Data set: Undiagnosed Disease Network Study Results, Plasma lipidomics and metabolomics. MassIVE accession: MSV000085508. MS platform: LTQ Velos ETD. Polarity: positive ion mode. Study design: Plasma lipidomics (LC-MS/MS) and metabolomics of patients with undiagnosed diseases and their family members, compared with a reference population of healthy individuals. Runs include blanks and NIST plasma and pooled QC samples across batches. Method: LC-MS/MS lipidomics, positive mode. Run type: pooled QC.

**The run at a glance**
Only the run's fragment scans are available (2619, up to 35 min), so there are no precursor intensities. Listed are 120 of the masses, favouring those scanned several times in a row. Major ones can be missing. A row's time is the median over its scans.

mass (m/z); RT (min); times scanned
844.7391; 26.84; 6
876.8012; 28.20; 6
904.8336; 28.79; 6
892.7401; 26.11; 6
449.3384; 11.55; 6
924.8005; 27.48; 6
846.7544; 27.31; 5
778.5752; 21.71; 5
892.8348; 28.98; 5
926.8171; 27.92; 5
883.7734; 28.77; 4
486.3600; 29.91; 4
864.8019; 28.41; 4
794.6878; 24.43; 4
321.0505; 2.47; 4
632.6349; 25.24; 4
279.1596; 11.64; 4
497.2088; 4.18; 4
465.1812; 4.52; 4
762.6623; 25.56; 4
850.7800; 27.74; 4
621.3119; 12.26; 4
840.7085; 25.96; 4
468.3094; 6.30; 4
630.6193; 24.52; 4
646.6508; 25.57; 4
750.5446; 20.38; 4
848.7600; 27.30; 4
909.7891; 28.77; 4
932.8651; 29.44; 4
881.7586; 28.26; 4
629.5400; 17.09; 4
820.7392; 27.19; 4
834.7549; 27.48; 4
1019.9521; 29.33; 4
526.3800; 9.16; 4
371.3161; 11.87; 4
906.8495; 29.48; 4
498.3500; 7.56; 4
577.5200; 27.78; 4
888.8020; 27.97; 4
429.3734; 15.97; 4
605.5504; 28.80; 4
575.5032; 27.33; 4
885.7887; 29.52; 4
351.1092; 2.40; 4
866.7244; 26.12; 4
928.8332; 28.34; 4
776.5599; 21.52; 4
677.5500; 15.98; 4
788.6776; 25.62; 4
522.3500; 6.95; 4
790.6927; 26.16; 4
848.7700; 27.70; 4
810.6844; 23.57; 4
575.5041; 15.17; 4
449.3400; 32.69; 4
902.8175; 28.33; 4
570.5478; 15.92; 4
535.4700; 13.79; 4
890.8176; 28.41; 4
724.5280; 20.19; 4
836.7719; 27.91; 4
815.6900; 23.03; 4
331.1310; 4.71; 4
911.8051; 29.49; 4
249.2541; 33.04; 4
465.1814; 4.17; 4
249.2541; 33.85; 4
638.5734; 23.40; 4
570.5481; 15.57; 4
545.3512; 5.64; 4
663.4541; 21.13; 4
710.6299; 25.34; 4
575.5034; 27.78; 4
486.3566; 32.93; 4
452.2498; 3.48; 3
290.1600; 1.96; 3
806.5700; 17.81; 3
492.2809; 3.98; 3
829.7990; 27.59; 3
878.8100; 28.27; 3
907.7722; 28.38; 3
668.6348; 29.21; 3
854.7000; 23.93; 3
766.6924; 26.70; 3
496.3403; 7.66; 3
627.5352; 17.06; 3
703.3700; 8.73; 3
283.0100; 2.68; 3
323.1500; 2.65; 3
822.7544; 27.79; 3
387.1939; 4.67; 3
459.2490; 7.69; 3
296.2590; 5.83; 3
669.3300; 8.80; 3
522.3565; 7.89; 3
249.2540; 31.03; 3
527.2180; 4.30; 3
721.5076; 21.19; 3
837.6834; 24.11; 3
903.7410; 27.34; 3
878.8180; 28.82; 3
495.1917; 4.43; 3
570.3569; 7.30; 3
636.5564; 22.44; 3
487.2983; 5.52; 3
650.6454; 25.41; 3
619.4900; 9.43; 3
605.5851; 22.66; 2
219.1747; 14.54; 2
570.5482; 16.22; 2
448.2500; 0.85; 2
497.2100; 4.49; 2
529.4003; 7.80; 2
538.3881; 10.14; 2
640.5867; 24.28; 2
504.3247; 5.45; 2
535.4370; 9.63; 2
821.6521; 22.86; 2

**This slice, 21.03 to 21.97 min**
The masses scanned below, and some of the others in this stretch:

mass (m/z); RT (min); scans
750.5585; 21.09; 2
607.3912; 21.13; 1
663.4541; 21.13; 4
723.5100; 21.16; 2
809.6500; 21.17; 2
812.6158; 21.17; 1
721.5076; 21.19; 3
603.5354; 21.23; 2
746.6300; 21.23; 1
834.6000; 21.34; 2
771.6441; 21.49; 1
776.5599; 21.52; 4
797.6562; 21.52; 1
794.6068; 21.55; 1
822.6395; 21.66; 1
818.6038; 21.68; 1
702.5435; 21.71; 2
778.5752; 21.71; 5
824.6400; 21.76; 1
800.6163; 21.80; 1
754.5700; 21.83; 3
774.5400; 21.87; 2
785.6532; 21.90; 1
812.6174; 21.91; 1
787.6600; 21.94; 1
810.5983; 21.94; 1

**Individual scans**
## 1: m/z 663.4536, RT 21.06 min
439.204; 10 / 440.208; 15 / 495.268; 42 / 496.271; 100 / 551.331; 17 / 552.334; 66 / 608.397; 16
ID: Likely Tris(2,4-di-tert-butylphenyl)phosphate, CC(C)(C)c1ccc(OP(=O)(Oc2ccc(C(C)(C)C)cc2C(C)(C)C)Oc2ccc(C(C)(C)C)cc2C(C)(C)C)c(C(C)(C)C)c1 (C42H63O4P, [M+H]+).

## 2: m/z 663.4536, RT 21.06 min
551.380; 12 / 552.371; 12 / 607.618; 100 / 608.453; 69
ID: Ion formula C42H64O4P+; adduct and structure open. This scan alone may not settle the call. Much of the strong signal is not assigned to this ion.

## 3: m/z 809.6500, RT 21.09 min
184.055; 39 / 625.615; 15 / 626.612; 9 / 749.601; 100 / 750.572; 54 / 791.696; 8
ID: Tentative composition C47H90N2O6P+. This scan alone may not settle the call.

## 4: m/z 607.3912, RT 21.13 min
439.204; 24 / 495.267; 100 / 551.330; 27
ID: Likely formula C38H55O4P ([M+H]+, ion C38H56O4P+).
Annotated peaks: 551.330 = C34H48O4P+ (loss of C4H8); 495.267 = C30H40O4P+; 439.204 = C26H32O4P+
Chance of each structure for C38H55O4P [M+H]+: CC(C)(C)c1ccc(OP(=O)(Oc2ccc(C(C)(C)C)cc2C(C)(C)C)Oc2ccc(C(C)(C)C)cc2C(C)(C)C)cc1 (in silico), p=16%; (2-tert-butylphenyl) bis(2,4-ditert-butylphenyl) phosphate, CC(C)(C)c1ccc(OP(=O)(Oc2ccccc2C(C)(C)C)Oc2ccc(C(C)(C)C)cc2C(C)(C)C)c(C(C)(C)C)c1, p=4%; not listed, p=80%

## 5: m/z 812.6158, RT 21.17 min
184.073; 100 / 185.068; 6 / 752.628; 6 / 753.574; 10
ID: [M+H]+ of PC 38:3, C46H86NO8P (rule-based lipid annotation). Sum composition; the individual chains are not resolved.
Annotated peaks: 184.073 = C5H15NO4P+

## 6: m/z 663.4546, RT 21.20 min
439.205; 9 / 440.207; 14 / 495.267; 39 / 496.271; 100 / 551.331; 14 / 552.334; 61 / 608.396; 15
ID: Likely Tris(2,4-di-tert-butylphenyl)phosphate, CC(C)(C)c1ccc(OP(=O)(Oc2ccc(C(C)(C)C)cc2C(C)(C)C)Oc2ccc(C(C)(C)C)cc2C(C)(C)C)c(C(C)(C)C)c1 (C42H63O4P, [M+H]+).

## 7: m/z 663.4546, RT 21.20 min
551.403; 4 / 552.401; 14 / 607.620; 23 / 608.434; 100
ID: Likely Tris(2,4-di-tert-butylphenyl)phosphate, CC(C)(C)c1ccc(OP(=O)(Oc2ccc(C(C)(C)C)cc2C(C)(C)C)Oc2ccc(C(C)(C)C)cc2C(C)(C)C)c(C(C)(C)C)c1 (C42H63O4P, [M+H]+). Class: Organic phosphoric acids and derivatives. This scan alone may not settle the call.
Annotated peaks: 608.434 = C39H61O3P+•
Chance of each structure for C42H63O4P [M+H]+: Tris(2,4-di-tert-butylphenyl)phosphate, CC(C)(C)c1ccc(OP(=O)(Oc2ccc(C(C)(C)C)cc2C(C)(C)C)Oc2ccc(C(C)(C)C)cc2C(C)(C)C)c(C(C)(C)C)c1, p=77%; not listed, p=23%

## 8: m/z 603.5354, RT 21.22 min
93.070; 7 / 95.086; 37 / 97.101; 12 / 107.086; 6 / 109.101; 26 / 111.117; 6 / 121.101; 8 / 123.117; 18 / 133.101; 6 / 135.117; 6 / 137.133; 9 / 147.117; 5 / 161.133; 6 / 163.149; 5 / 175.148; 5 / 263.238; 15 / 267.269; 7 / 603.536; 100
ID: Likely formula C39H72O5 ([M+H-H2O]+, ion C39H71O4+). Class: Glycerolipids.
Annotated peaks: 603.536 = precursor; 267.269 = C18H35O+; 263.238 = C18H31O+; 175.148 = C13H19+; 163.149 = C12H19+; 161.133 = C12H17+; 147.117 = C11H15+; 137.133 = C10H17+; 135.117 = C10H15+; 133.101 = C10H13+; 123.117 = C9H15+; 121.101 = C9H13+; 111.117 = C8H15+; 109.101 = C8H13+; 107.086 = C8H11+; 97.101 = C7H13+; 95.086 = C7H11+; 93.070 = C7H9+

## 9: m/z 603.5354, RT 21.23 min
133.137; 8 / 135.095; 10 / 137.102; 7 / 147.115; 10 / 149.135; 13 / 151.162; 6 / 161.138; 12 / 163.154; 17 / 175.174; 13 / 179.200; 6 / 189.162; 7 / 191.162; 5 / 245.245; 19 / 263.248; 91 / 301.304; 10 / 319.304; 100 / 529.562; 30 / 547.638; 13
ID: Tentative composition C39H71O4+.

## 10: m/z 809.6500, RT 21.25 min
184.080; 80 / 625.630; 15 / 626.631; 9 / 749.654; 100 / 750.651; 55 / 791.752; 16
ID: Tentative composition C47H90N2O6P+.

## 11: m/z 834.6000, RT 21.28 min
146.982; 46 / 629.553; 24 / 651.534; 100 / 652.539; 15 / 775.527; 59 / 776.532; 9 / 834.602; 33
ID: Tentative composition C46H86NNaO8P+.
Annotated peaks: 834.602 = precursor; 775.527 = C43H77NaO8P+ (loss of C3H9N); 146.982 = C2H5NaO4P+

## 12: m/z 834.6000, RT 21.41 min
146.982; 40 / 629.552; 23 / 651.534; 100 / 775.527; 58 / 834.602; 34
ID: Tentative composition C46H86NNaO8P+. Class: Glycerophospholipids.
Annotated peaks: 834.602 = precursor; 775.527 = C43H77NaO8P+ (loss of C3H9N); 146.982 = C2H5NaO4P+

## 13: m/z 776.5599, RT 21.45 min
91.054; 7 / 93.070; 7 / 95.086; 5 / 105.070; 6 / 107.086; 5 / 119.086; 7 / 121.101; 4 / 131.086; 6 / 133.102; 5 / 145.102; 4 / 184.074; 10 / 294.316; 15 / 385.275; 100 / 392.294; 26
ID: Ion formula C45H79NO7P+; adduct and structure open. Class: Glycerophospholipids.
Annotated peaks: 385.275 = C25H37O3+; 294.316 = C20H40N+; 184.074 = C5H15NO4P+; 145.102 = C11H13+; 133.102 = C10H13+; 131.086 = C10H11+; 121.101 = C9H13+; 119.086 = C9H11+; 107.086 = C8H11+; 105.070 = C8H9+; 95.086 = C7H11+; 93.070 = C7H9+; 91.054 = C7H7+

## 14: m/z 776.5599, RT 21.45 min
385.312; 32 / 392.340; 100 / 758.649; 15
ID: Ion formula C45H79NO7P+; adduct and structure open. This scan alone may not settle the call.

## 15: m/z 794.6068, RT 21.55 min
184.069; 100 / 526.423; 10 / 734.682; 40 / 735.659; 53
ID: Tentative composition C46H85NO7P+. This scan alone may not settle the call.

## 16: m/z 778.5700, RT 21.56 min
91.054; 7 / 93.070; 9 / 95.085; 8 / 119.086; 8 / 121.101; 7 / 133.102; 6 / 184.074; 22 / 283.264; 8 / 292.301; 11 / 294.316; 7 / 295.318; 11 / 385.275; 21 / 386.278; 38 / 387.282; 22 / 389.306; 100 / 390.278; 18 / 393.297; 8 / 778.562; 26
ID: Ion formula C45H81NO7P+; adduct and structure open. Class: Glycerophospholipids.
Annotated peaks: 389.306 = C25H41O3+; 385.275 = C25H37O3+; 294.316 = C20H40N+; 292.301 = C20H38N+; 283.264 = C18H35O2+; 184.074 = C5H15NO4P+; 133.102 = C10H13+; 121.101 = C9H13+; 119.086 = C9H11+; 95.085 = C7H11+; 93.070 = C7H9+; 91.054 = C7H7+

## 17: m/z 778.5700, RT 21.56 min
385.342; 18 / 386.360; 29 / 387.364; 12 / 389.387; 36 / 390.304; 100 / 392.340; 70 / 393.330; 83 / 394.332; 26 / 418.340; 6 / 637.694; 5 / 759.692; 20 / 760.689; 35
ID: Ion formula C45H81NO7P+; adduct and structure open. This scan alone may not settle the call.

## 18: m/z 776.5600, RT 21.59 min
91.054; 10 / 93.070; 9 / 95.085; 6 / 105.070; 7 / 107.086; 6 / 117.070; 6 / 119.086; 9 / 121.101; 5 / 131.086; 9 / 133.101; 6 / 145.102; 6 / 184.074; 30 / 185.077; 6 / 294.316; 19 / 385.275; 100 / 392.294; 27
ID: Ion formula C45H79NO7P+; adduct and structure open. Class: Glycerophospholipids.
Annotated peaks: 385.275 = C25H37O3+; 294.316 = C20H40N+; 184.074 = C5H15NO4P+; 145.102 = C11H13+; 133.101 = C10H13+; 131.086 = C10H11+; 121.101 = C9H13+; 119.086 = C9H11+; 117.070 = C9H9+; 107.086 = C8H11+; 105.070 = C8H9+; 95.085 = C7H11+; 93.070 = C7H9+; 91.054 = C7H7+

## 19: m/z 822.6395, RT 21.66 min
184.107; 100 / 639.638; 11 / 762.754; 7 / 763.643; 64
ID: Tentative composition C48H89NO7P+. This scan alone may not settle the call. Much of the strong signal is not assigned to this ion.

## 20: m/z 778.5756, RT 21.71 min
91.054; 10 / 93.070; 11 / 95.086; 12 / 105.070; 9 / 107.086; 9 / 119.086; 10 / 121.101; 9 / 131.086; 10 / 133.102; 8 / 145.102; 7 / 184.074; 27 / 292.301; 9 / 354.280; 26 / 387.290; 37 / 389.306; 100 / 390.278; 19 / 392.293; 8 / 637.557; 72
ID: Ion formula C45H81NO7P+; adduct and structure open. Class: Glycerophospholipids.
Annotated peaks: 637.557 = C43H73O3+; 392.293 = C20H43NO4P+; 389.306 = C25H41O3+; 387.290 = C25H39O3+; 354.280 = C24H36NO+; 292.301 = C20H38N+; 184.074 = C5H15NO4P+; 145.102 = C11H13+; 133.102 = C10H13+; 131.086 = C10H11+; 121.101 = C9H13+; 119.086 = C9H11+; 107.086 = C8H11+; 105.070 = C8H9+; 95.086 = C7H11+; 93.070 = C7H9+; 91.054 = C7H7+

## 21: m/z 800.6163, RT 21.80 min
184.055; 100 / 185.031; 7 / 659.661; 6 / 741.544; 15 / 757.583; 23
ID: Tentative composition C45H87NO8P+. This scan alone may not settle the call. Much of the strong signal is not assigned to this ion.

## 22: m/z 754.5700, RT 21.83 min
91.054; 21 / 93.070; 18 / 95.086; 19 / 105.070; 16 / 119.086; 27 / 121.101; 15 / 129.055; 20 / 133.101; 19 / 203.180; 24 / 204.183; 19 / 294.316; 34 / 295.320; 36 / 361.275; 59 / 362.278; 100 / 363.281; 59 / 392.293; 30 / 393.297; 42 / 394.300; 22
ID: Small ions: 133.101 C10H13+, 121.101 C9H13+, 119.086 C9H11+, 105.070 C8H9+, 95.086 C7H11+, 93.070 C7H9+, 91.054 C7H7+. No formula scored well. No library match.

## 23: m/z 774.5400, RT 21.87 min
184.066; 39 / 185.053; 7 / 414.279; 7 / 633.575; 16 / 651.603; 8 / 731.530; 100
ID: Tentative composition C45H77NO7P+.
Annotated peaks: 731.530 = C43H74NO6P+•

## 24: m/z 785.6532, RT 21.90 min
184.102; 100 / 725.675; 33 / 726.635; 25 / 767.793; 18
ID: Likely the lipid SM 40:2;O2 (C45H89N2O6P, [M+H]+).

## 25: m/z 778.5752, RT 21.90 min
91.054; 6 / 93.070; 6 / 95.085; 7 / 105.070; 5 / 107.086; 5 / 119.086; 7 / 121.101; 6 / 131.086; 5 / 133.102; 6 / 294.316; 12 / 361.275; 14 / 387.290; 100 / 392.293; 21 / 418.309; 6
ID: Ion formula C45H81NO7P+; adduct and structure open. Class: Glycerophospholipids.
Annotated peaks: 387.290 = C25H39O3+; 361.275 = C23H37O3+; 294.316 = C20H40N+; 133.102 = C10H13+; 131.086 = C10H11+; 121.101 = C9H13+; 119.086 = C9H11+; 107.086 = C8H11+; 105.070 = C8H9+; 95.085 = C7H11+; 93.070 = C7H9+; 91.054 = C7H7+

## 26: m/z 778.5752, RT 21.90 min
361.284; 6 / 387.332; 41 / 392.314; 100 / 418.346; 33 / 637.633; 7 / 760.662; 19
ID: Ion formula C45H81NO7P+; adduct and structure open. This scan alone may not settle the call.

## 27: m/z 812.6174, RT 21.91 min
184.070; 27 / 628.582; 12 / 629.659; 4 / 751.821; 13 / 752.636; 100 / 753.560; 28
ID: Likely formula C46H86NO8P ([M+H]+, ion C46H87NO8P+). Class: Glycerophospholipids.
Annotated peaks: 629.659 = C44H85O+

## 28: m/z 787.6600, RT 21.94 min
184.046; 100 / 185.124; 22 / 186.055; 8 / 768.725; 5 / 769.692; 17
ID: Tentative composition C45H90N2O6P+. The selected precursor is its M+2 isotope peak.

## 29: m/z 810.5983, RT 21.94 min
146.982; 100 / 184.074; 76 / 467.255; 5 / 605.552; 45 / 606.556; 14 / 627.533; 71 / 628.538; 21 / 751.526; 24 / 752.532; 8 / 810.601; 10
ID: Ion formula C44H86NNaO8P+; adduct and structure open. This scan alone may not settle the call.
Annotated peaks: 810.601 = precursor; 751.526 = C41H77NaO8P+ (loss of C3H9N); 467.255 = C23H41NaO6P+; 146.982 = C2H5NaO4P+

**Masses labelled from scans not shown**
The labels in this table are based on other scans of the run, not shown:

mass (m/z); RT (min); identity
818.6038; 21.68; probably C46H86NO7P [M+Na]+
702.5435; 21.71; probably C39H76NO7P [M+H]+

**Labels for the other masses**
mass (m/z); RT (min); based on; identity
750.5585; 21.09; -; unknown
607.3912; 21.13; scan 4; probably C38H55O4P [M+H]+
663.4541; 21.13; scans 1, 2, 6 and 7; likely Tris(2,4-di-tert-butylphenyl)phosphate, C42H63O4P [M+H]+, usually a lab contaminant
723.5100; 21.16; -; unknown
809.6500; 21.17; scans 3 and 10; tentatively C47H90N2O6P+
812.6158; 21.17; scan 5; PC 38:3, C46H86NO8P [M+H]+
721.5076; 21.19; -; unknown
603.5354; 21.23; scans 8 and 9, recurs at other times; probably C39H72O5 [M+H-H2O]+ (perhaps background, or a peak's tail)
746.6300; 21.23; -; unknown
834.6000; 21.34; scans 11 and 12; tentatively C46H86NNaO8P+
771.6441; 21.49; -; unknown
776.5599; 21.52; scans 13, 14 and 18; C45H79NO7P+
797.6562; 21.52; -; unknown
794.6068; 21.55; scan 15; tentatively C46H85NO7P+
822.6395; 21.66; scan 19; tentatively C48H89NO7P+ (the spectrum may be mixed)
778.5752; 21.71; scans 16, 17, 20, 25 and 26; C45H81NO7P+
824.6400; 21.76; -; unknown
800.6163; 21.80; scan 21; tentatively C45H87NO8P+ (the spectrum may be mixed)
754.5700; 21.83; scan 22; unknown
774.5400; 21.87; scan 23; tentatively C45H77NO7P+
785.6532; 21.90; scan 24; likely SM 40:2;O2, C45H89N2O6P [M+H]+
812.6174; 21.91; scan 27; probably C46H86NO8P [M+H]+
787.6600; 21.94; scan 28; perhaps an isotope peak of C45H90N2O6P+
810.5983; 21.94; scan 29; probably C44H86NNaO8P+